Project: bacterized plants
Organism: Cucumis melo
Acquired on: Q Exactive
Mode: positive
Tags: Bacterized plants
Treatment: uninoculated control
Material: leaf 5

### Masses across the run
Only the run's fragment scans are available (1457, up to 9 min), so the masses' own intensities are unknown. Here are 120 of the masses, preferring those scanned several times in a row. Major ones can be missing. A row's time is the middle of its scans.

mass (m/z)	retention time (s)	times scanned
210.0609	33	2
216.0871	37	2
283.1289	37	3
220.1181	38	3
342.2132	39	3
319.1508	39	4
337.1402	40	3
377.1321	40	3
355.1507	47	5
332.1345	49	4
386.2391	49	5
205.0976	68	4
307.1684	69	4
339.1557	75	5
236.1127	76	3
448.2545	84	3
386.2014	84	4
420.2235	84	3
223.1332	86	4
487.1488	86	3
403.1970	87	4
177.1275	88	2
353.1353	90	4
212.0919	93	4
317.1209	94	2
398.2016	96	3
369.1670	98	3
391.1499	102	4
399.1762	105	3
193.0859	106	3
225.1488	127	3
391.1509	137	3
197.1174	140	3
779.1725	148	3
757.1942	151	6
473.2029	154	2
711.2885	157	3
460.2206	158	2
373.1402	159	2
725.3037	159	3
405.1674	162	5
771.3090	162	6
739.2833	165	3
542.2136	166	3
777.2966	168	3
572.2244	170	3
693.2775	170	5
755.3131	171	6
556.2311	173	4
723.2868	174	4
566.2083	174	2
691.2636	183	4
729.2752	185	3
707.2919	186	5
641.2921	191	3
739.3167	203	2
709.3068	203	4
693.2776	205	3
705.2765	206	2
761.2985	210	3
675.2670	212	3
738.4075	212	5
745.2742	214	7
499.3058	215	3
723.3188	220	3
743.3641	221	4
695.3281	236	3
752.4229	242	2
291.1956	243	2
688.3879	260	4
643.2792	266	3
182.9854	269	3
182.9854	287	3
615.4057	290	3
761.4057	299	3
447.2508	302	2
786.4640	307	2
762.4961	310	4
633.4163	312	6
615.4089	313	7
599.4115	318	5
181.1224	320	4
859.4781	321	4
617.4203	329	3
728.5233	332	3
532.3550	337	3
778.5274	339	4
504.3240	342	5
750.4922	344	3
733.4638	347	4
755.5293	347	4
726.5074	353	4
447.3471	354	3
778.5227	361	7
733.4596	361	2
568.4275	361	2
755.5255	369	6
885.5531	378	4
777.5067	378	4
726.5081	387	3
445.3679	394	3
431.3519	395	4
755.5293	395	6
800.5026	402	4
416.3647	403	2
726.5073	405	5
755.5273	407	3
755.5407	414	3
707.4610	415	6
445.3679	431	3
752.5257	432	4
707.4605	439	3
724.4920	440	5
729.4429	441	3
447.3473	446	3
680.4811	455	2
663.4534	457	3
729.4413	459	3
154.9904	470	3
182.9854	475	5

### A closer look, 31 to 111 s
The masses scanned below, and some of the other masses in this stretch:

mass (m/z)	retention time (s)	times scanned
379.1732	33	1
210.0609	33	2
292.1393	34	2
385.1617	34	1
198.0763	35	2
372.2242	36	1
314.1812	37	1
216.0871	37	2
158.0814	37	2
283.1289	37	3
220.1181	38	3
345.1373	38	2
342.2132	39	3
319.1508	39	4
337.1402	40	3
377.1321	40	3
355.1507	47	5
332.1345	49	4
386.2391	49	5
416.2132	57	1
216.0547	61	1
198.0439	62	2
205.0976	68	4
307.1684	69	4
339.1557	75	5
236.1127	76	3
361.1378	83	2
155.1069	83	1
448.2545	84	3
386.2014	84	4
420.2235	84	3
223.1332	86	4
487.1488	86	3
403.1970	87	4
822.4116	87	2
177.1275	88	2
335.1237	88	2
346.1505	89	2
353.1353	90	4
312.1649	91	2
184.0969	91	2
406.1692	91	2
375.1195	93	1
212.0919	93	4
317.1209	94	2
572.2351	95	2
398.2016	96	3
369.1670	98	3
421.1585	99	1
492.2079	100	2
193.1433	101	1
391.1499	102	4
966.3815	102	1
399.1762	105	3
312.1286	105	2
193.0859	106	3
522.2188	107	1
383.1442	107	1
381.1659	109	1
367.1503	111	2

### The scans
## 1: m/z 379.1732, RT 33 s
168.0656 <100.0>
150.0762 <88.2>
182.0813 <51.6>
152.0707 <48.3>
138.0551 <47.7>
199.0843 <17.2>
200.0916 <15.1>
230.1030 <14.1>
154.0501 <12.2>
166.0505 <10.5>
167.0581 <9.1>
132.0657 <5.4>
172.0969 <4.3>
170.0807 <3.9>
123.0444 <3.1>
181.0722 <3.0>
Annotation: Fragments with one fitting formula: 168.0656 C8H10NO3+, 154.0501 C7H8NO3+, 152.0707 C8H10NO2+, 150.0762 C5H12NO4+, 138.0551 C7H8NO2+, 132.0657 C5H10NO3+. No confident formula. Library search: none.

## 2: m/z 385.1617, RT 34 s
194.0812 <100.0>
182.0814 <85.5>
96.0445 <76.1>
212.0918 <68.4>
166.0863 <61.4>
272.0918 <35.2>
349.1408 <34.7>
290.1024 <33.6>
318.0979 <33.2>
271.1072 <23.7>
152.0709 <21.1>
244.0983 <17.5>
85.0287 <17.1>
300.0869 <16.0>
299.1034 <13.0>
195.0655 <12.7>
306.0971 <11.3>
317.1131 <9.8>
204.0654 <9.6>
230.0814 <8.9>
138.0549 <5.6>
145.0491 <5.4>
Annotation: Ion formula probably C17H25N2O8+. Another ion of the same compound would help confirm this. Confidence 0.70.
Peaks: 85.0287 C4H5O2+ | 96.0445 C5H6NO+ | 138.0549 C7H8NO2+ | 145.0491 C6H9O4+ | 152.0709 C8H10NO2+ | 166.0863 C9H12NO2+ | 182.0814 C9H12NO3+ | 194.0812 C10H12NO3+ (loss of C7H13NO5) | 195.0655 C10H11O4+ (loss of C7H14N2O4) | 204.0654 C11H10NO3+ (loss of C6H15NO5) | 212.0918 C10H14NO4+ (loss of C7H11NO4) | 271.1072 C15H15N2O3+ | 272.0918 C15H14NO4+ | 290.1024 C15H16NO5+ | 299.1034 C16H15N2O4+ | 300.0869 C16H14NO5+ | 306.0971 C15H16NO6+ | 317.1131 C16H17N2O5+ | 318.0979 C16H16NO6+ | 349.1408 C17H21N2O6+ (loss of 2 H2O)

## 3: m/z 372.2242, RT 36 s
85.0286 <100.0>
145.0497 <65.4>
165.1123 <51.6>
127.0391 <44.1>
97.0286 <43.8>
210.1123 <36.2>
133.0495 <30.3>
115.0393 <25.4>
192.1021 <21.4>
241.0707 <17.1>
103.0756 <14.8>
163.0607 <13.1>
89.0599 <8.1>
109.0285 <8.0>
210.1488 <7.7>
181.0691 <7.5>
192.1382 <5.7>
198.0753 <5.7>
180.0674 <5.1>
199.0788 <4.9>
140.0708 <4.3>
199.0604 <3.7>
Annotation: Fragments with one fitting formula: 165.1123 C7H17O4+, 145.0497 C6H9O4+, 127.0391 C6H7O3+, 115.0393 C5H7O3+, 109.0285 C6H5O2+, 103.0756 C5H11O2+, 97.0286 C5H5O2+, 89.0599 C4H9O2+, 85.0286 C4H5O2+. No confident formula. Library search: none.

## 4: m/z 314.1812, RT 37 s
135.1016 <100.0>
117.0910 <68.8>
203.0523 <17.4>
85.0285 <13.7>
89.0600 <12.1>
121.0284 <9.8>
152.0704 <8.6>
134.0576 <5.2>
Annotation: Ion formula probably C12H28NO8+. Confidence 0.60.
Peaks: 85.0285 C4H5O2+ | 89.0600 C4H9O2+ | 117.0910 C6H13O2+ (loss of C6H15NO6) | 121.0284 C7H5O2+ | 135.1016 C6H15O3+ (loss of C6H13NO5) | 152.0704 C8H10NO2+

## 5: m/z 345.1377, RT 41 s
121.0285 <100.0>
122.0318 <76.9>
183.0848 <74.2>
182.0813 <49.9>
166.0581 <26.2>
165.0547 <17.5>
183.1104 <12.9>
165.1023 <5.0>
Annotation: Ion formula probably C15H22NO8+. The selected precursor is its M+1 isotope peak.

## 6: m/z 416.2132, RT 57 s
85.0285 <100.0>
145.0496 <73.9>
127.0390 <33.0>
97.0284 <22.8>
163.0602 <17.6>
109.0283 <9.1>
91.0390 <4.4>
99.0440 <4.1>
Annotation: Tentatively CCCCOC1OC(CO)C(OC2OC(CO)C(O)C(O)C2O)C(O)C1O or a related isomer (C16H30O11, [M+NH4]+). Confidence 0.52.
Structure candidates for C16H30O11 [M+NH4]+, most likely first: 34% CCCCOC1OC(CO)C(OC2OC(CO)C(O)C(O)C2O)C(O)C1O | 66% not listed
Peaks: 85.0285 C4H5O2+ | 91.0390 C3H7O3+ | 97.0284 C5H5O2+ | 99.0440 C5H7O2+ | 109.0283 C6H5O2+ | 127.0390 C6H7O3+ | 145.0496 C6H9O4+ | 163.0602 C6H11O5+

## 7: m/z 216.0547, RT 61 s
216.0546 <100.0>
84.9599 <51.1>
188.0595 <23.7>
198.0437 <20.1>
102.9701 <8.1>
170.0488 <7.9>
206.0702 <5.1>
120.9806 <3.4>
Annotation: Probably not a sample metabolite as such: calcium adduct ion, CaC7H14NO4+. Confidence 0.74.

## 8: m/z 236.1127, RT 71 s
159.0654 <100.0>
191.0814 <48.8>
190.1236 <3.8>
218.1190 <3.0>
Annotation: Ion formula probably C9H18NO6+. This scan alone may not settle the call. Confidence 0.90.
Structure candidates for C9H14O6 [M+NH4]+, most likely first: 39% triacetin, CC(=O)OCC(COC(C)=O)OC(C)=O | 61% not listed
Peaks: 159.0654 C7H11O4+ (loss of C2H7NO2)

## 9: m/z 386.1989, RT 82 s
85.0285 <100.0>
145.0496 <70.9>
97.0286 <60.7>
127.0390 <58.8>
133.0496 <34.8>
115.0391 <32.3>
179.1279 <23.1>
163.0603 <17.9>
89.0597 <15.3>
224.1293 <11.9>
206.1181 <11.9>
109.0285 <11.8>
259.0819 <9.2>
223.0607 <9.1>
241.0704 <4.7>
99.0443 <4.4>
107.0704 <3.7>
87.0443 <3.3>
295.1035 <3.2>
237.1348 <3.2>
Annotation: Fragments with one fitting formula: 163.0603 C6H11O5+, 145.0496 C6H9O4+, 133.0496 C5H9O4+, 127.0390 C6H7O3+, 115.0391 C5H7O3+, 109.0285 C6H5O2+, 97.0286 C5H5O2+, 89.0597 C4H9O2+, 85.0285 C4H5O2+. Candidate ion formulas, none certain: C19H32NO5S+, score 0.24. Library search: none.

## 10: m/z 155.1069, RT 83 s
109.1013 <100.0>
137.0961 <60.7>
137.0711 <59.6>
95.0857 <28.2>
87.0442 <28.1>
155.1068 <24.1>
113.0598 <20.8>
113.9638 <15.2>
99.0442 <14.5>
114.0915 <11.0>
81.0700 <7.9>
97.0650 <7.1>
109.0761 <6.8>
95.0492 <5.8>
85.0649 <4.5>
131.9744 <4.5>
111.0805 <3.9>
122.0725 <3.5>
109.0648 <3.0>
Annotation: Likely formula C9H14O2 ([M+H]+, ion C9H15O2+). This scan alone may not settle the call. Confidence 0.87.
Peaks: 81.0700 C6H9+ (loss of C3H6O2) | 85.0649 C5H9O+ (loss of C4H6O) | 87.0442 C4H7O2+ (loss of C5H8) | 95.0492 C6H7O+ (loss of C3H8O) | 95.0857 C7H11+ (loss of C2H4O2) | 97.0650 C6H9O+ (loss of C3H6O) | 99.0442 C5H7O2+ (loss of C4H8) | 109.1013 C8H13+ (loss of CH2O2) | 113.0598 C6H9O2+ (loss of C3H6) | 137.0961 C9H13O+ (loss of H2O) | 155.1068 C9H15O2+ precursor

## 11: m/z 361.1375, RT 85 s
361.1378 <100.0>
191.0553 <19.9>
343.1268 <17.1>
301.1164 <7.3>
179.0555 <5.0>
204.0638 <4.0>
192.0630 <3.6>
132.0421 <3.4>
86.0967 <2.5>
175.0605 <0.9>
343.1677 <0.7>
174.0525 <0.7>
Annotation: Likely formula C16H22N2O6 ([M+Na]+, ion C16H22N2NaO6+). Another ion of the same compound would help confirm this. Confidence 0.84.
Peaks: 86.0967 C5H12N+ | 132.0421 C6H7NNaO+ | 175.0605 C7H11O5+ (loss of C9H11N2NaO) | 179.0555 C6H11O6+ (loss of C10H11N2Na) | 191.0553 C7H11O6+ (loss of C9H11N2Na) | 192.0630 C8H11NNaO3+ (loss of C8H11NO3) | 204.0638 C9H11NNaO3+ (loss of C7H11NO3) | 301.1164 C14H18N2NaO4+ (loss of C2H4O2) | 343.1268 C16H20N2NaO5+ (loss of H2O) | 361.1378 C16H22N2NaO6+ precursor

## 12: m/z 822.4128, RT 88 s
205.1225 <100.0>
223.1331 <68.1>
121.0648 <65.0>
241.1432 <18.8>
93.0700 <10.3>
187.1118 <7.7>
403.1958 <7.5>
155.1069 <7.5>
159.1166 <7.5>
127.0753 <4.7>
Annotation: Fragments with one fitting formula: 159.1166 C12H15+, 155.1069 C9H15O2+, 121.0648 C8H9O+, 93.0700 C7H9+. No confident formula. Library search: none.

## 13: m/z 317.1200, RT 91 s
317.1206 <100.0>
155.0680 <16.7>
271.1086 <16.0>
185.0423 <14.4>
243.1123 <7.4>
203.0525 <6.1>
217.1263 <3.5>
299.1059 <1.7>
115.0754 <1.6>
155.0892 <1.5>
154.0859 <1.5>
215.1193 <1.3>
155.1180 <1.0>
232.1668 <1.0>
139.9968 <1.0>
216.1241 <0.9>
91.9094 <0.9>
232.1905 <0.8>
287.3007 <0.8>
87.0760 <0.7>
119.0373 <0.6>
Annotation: Likely formula C12H22O8 ([M+Na]+, ion C12H22NaO8+). Confidence 0.75.
Peaks: 115.0754 C6H11O2+ | 155.0680 C6H12NaO3+ (loss of C6H10O5) | 185.0423 C6H10NaO5+ (loss of C6H12O3) | 203.0525 C6H12NaO6+ (loss of C6H10O2) | 317.1206 C12H22NaO8+ precursor

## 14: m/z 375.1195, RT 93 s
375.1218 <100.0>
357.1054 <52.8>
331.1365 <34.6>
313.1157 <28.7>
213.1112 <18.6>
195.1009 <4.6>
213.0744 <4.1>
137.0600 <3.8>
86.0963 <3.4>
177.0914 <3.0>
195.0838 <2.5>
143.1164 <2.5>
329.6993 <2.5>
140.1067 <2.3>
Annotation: Fragments with one fitting formula: 137.0600 C8H9O2+, 86.0963 C5H12N+. No confident formula. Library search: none.

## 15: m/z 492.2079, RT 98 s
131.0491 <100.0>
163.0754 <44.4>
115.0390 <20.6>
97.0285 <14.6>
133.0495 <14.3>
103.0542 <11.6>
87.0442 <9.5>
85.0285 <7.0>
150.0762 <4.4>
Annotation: Likely formula C21H30O12 ([M+NH4]+, ion C21H34NO12+). Confidence 1.00.
Structure candidates for C21H30O12 [M+NH4]+, most likely first: 6% COc1cc(C=CCO)ccc1OC1OC(CO)C(O)C(OC2OCC(O)(CO)C2O)C1O | 4% COc1cc(C=CCOC2OC(COC3OCC(O)(CO)C3O)C(O)C(O)C2O)ccc1O | 4% COc1cc(C=CCO)ccc1OC1OC(COC2OCC(O)(CO)C2O)C(O)C(O)C1O | 86% not listed
Peaks: 85.0285 C4H5O2+ | 87.0442 C4H7O2+ | 97.0285 C5H5O2+ | 103.0542 C8H7+ | 115.0390 C5H7O3+ | 131.0491 C9H7O+ | 133.0495 C5H9O4+ | 150.0762 C5H12NO4+ | 163.0754 C10H11O2+

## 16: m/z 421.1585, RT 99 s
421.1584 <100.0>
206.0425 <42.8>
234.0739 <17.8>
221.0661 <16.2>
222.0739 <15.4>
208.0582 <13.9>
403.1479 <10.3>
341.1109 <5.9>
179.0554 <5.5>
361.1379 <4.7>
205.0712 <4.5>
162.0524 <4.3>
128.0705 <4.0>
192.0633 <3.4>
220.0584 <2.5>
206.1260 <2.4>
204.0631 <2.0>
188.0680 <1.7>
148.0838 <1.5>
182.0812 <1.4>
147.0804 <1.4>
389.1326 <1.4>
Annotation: Ion formula probably C18H26N2NaO8+. Confidence 0.60.
Peaks: 128.0705 C6H10NO2+ | 162.0524 C7H9NNaO2+ | 179.0554 C6H11O6+ | 188.0680 C9H11NNaO2+ | 192.0633 C8H11NNaO3+ | 204.0631 C9H11NNaO3+ | 205.0712 C8H13O6+ | 206.0425 C8H9NNaO4+ | 208.0582 C8H11NNaO4+ | 220.0584 C9H11NNaO4+ | 221.0661 C8H13O7+ | 222.0739 C9H13NNaO4+ (loss of C9H13NO4) | 234.0739 C10H13NNaO4+ (loss of C8H13NO4) | 361.1379 C16H22N2NaO6+ (loss of C2H4O2) | 403.1479 C18H24N2NaO7+ (loss of H2O) | 421.1584 C18H26N2NaO8+ precursor

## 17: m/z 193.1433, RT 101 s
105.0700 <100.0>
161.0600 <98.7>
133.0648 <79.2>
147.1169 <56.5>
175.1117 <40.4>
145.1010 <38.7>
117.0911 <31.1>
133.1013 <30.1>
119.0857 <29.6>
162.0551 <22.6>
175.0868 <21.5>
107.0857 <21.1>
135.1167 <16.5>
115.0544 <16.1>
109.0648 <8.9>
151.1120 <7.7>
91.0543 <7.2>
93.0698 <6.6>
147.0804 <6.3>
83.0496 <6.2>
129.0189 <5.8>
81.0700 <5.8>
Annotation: Ion formula probably C9H21O4+. This spectrum alone may not be enough to confirm it. Some main peaks are unassigned, so the spectrum may be mixed.

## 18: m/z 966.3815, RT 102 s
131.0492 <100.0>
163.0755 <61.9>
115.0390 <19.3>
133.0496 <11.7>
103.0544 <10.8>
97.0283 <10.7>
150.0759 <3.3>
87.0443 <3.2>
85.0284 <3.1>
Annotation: Appears at about the same time as scan 15, and the two masses fit one molecule, C21H30O12, as [M+NH4]+ there and [2M+NH4]+ here. That would make the ion C42H64NO24+.
Peaks: 97.0283 C5H5O2+ | 103.0544 C8H7+ | 115.0390 C5H7O3+ | 131.0492 C9H7O+ | 133.0496 C5H9O4+ | 163.0755 C10H11O2+

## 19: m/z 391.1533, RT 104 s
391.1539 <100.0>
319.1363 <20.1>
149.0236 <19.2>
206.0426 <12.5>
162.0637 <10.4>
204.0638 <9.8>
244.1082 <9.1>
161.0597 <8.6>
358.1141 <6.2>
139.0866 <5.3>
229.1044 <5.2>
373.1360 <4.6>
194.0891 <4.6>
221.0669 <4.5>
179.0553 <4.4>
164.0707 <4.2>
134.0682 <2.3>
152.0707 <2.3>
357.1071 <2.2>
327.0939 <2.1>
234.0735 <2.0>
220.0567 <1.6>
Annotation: Ion formula probably C16H27N2O7S+. Another ion of the same compound would help confirm this. Confidence 0.58.
Peaks: 139.0866 C7H11N2O+ | 149.0236 C8H5O3+ | 152.0707 C8H10NO2+ | 161.0597 C10H9O2+ | 164.0707 C9H10NO2+ | 179.0553 C6H11O6+ | 229.1044 C15H17S+ | 391.1539 C16H27N2O7S+ precursor

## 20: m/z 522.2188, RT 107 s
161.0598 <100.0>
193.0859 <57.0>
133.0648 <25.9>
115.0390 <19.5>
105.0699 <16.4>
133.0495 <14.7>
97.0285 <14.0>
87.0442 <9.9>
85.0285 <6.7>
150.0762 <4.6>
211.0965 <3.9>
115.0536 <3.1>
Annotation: Likely formula C22H32O13 ([M+NH4]+, ion C22H36NO13+). Confidence 1.00.
Structure candidates for C22H32O13 [M+NH4]+, most likely first: 28% Tinosinen, COc1cc(C=CCO)cc(OC)c1OC1OC(CO)C(O)C(OC2OCC(O)(CO)C2O)C1O | 19% COc1cc(C=CCO)cc(OC)c1OC1OC(CO)C(O)C(O)C1OC1OCC(O)(CO)C1O | 5% COc1cc(C=CCO)cc(OC2OC(CO)C(O)C(O)C2OC2OCC(O)(CO)C2O)c1OC | 5% COc1cc(C=CCO)cc(OC)c1OC1OCC(O)(COC2OC(CO)C(O)C(O)C2O)C1O | 5% COc1cc(C=CCO)cc(OC)c1OC1OC(COC2OCC(O)(CO)C2O)C(O)C(O)C1O | 38% not listed
Peaks: 85.0285 C4H5O2+ | 87.0442 C4H7O2+ | 97.0285 C5H5O2+ | 105.0699 C8H9+ | 115.0390 C5H7O3+ | 133.0495 C5H9O4+ | 133.0648 C9H9O+ | 150.0762 C5H12NO4+ | 161.0598 C10H9O2+ | 193.0859 C11H13O3+

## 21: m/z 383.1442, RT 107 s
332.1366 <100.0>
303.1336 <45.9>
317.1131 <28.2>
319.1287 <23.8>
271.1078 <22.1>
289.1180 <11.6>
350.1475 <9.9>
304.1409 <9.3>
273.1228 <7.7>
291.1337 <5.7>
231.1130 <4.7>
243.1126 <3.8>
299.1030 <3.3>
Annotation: Precursor loses CH2O2 + H2O to 319.1287. Candidate ion formulas, none certain: C13H29NaO9P+, score 0.20; C17H23N2O8+, score 0.14. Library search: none.

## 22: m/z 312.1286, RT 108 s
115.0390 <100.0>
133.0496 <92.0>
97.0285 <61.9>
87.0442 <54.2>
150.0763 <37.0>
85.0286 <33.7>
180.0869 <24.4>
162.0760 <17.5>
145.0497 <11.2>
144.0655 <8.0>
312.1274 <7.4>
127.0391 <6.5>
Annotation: Precursor loses C5H8O4 to 180.0869, C6H10O5 to 150.0763. Fragments with one fitting formula: 150.0763 C5H12NO4+, 145.0497 C6H9O4+, 144.0655 C6H10NO3+, 133.0496 C5H9O4+, 115.0390 C5H7O3+, 97.0285 C5H5O2+, 87.0442 C4H7O2+, 85.0286 C4H5O2+. No confident formula. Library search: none.

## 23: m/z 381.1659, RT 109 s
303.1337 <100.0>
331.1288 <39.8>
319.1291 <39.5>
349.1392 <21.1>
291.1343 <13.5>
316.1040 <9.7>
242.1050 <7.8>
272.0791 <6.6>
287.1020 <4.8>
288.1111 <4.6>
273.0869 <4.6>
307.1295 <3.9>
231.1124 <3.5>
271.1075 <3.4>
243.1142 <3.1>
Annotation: Likely formula C18H24N2O7 ([M+H]+, ion C18H25N2O7+). This scan alone may not settle the call. Confidence 0.82.
Peaks: 287.1020 C15H15N2O4+ | 291.1343 C15H19N2O4+ (loss of C3H6O3) | 303.1337 C16H19N2O4+ (loss of C2H6O3) | 319.1291 C16H19N2O5+ (loss of C2H6O2) | 331.1288 C17H19N2O5+ | 349.1392 C17H21N2O6+ (loss of CH4O)

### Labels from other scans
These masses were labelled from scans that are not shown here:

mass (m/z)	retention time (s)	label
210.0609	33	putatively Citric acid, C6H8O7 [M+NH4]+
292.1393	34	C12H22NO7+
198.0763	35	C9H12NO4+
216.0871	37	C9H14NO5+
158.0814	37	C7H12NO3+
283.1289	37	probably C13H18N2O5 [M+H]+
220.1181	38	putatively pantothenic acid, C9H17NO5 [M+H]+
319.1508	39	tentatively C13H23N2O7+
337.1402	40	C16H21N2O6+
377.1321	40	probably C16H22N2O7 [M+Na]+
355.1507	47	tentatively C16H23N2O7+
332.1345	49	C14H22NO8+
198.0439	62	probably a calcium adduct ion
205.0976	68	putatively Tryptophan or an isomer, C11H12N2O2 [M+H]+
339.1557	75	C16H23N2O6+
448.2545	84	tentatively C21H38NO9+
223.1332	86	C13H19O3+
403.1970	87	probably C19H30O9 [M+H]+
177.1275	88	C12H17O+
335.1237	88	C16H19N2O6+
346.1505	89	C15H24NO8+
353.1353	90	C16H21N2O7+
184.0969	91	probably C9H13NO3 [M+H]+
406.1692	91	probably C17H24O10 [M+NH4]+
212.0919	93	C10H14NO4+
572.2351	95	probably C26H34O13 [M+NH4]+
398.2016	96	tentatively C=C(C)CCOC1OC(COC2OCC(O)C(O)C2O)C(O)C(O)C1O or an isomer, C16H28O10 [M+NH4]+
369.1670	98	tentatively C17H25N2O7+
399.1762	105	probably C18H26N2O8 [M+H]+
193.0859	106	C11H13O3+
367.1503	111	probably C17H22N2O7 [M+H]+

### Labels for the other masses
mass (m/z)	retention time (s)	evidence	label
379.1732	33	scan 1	unknown
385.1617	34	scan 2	tentatively C17H25N2O8+
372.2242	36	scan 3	unknown
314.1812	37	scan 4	tentatively C12H28NO8+
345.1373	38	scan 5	perhaps an isotope peak of C15H22NO8+
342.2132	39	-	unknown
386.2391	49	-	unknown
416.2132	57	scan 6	tentatively CCCCOC1OC(CO)C(OC2OC(CO)C(O)C(O)C2O)C(O)C1O or an isomer, C16H30O11 [M+NH4]+
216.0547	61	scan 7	probably a calcium adduct ion
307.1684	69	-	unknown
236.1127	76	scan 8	tentatively C9H18NO6+
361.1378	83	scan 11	probably C16H22N2O6 [M+Na]+
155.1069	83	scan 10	probably C9H14O2 [M+H]+
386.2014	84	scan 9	unknown
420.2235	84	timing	probably [M+NH4]+ of the molecule that gives 403.1970 (C19H30O9)
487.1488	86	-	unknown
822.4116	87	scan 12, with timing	probably [2M+NH4]+ of the molecule that gives 403.1970 (C19H30O9)
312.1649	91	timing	probably [M+NH4]+ of the molecule that gives 317.1209 (C12H22O8)
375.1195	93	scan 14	unknown
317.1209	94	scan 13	probably C12H22O8 [M+Na]+
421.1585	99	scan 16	tentatively C18H26N2NaO8+
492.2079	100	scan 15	probably C21H30O12 [M+NH4]+
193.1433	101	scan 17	tentatively C9H21O4+ (the spectrum may be mixed)
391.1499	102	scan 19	tentatively C16H27N2O7S+
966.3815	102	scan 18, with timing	probably [2M+NH4]+ of the molecule that gives 492.2079 (C21H30O12)
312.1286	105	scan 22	unknown
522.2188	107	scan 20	probably C22H32O13 [M+NH4]+
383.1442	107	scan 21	unknown
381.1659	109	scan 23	probably C18H24N2O7 [M+H]+

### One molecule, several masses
- At 87 s, 3 masses probably come from one molecule, C19H30O9: 403.1970 [M+H]+, 420.2235 [M+NH4]+ and 822.4116 [2M+NH4]+.
- At 94 s, 2 masses probably come from one molecule, C12H22O8: 317.1209 [M+Na]+ and 312.1649 [M+NH4]+.
- At 100 s, 2 masses probably come from one molecule, C21H30O12: 492.2079 [M+NH4]+ and 966.3815 [2M+NH4]+.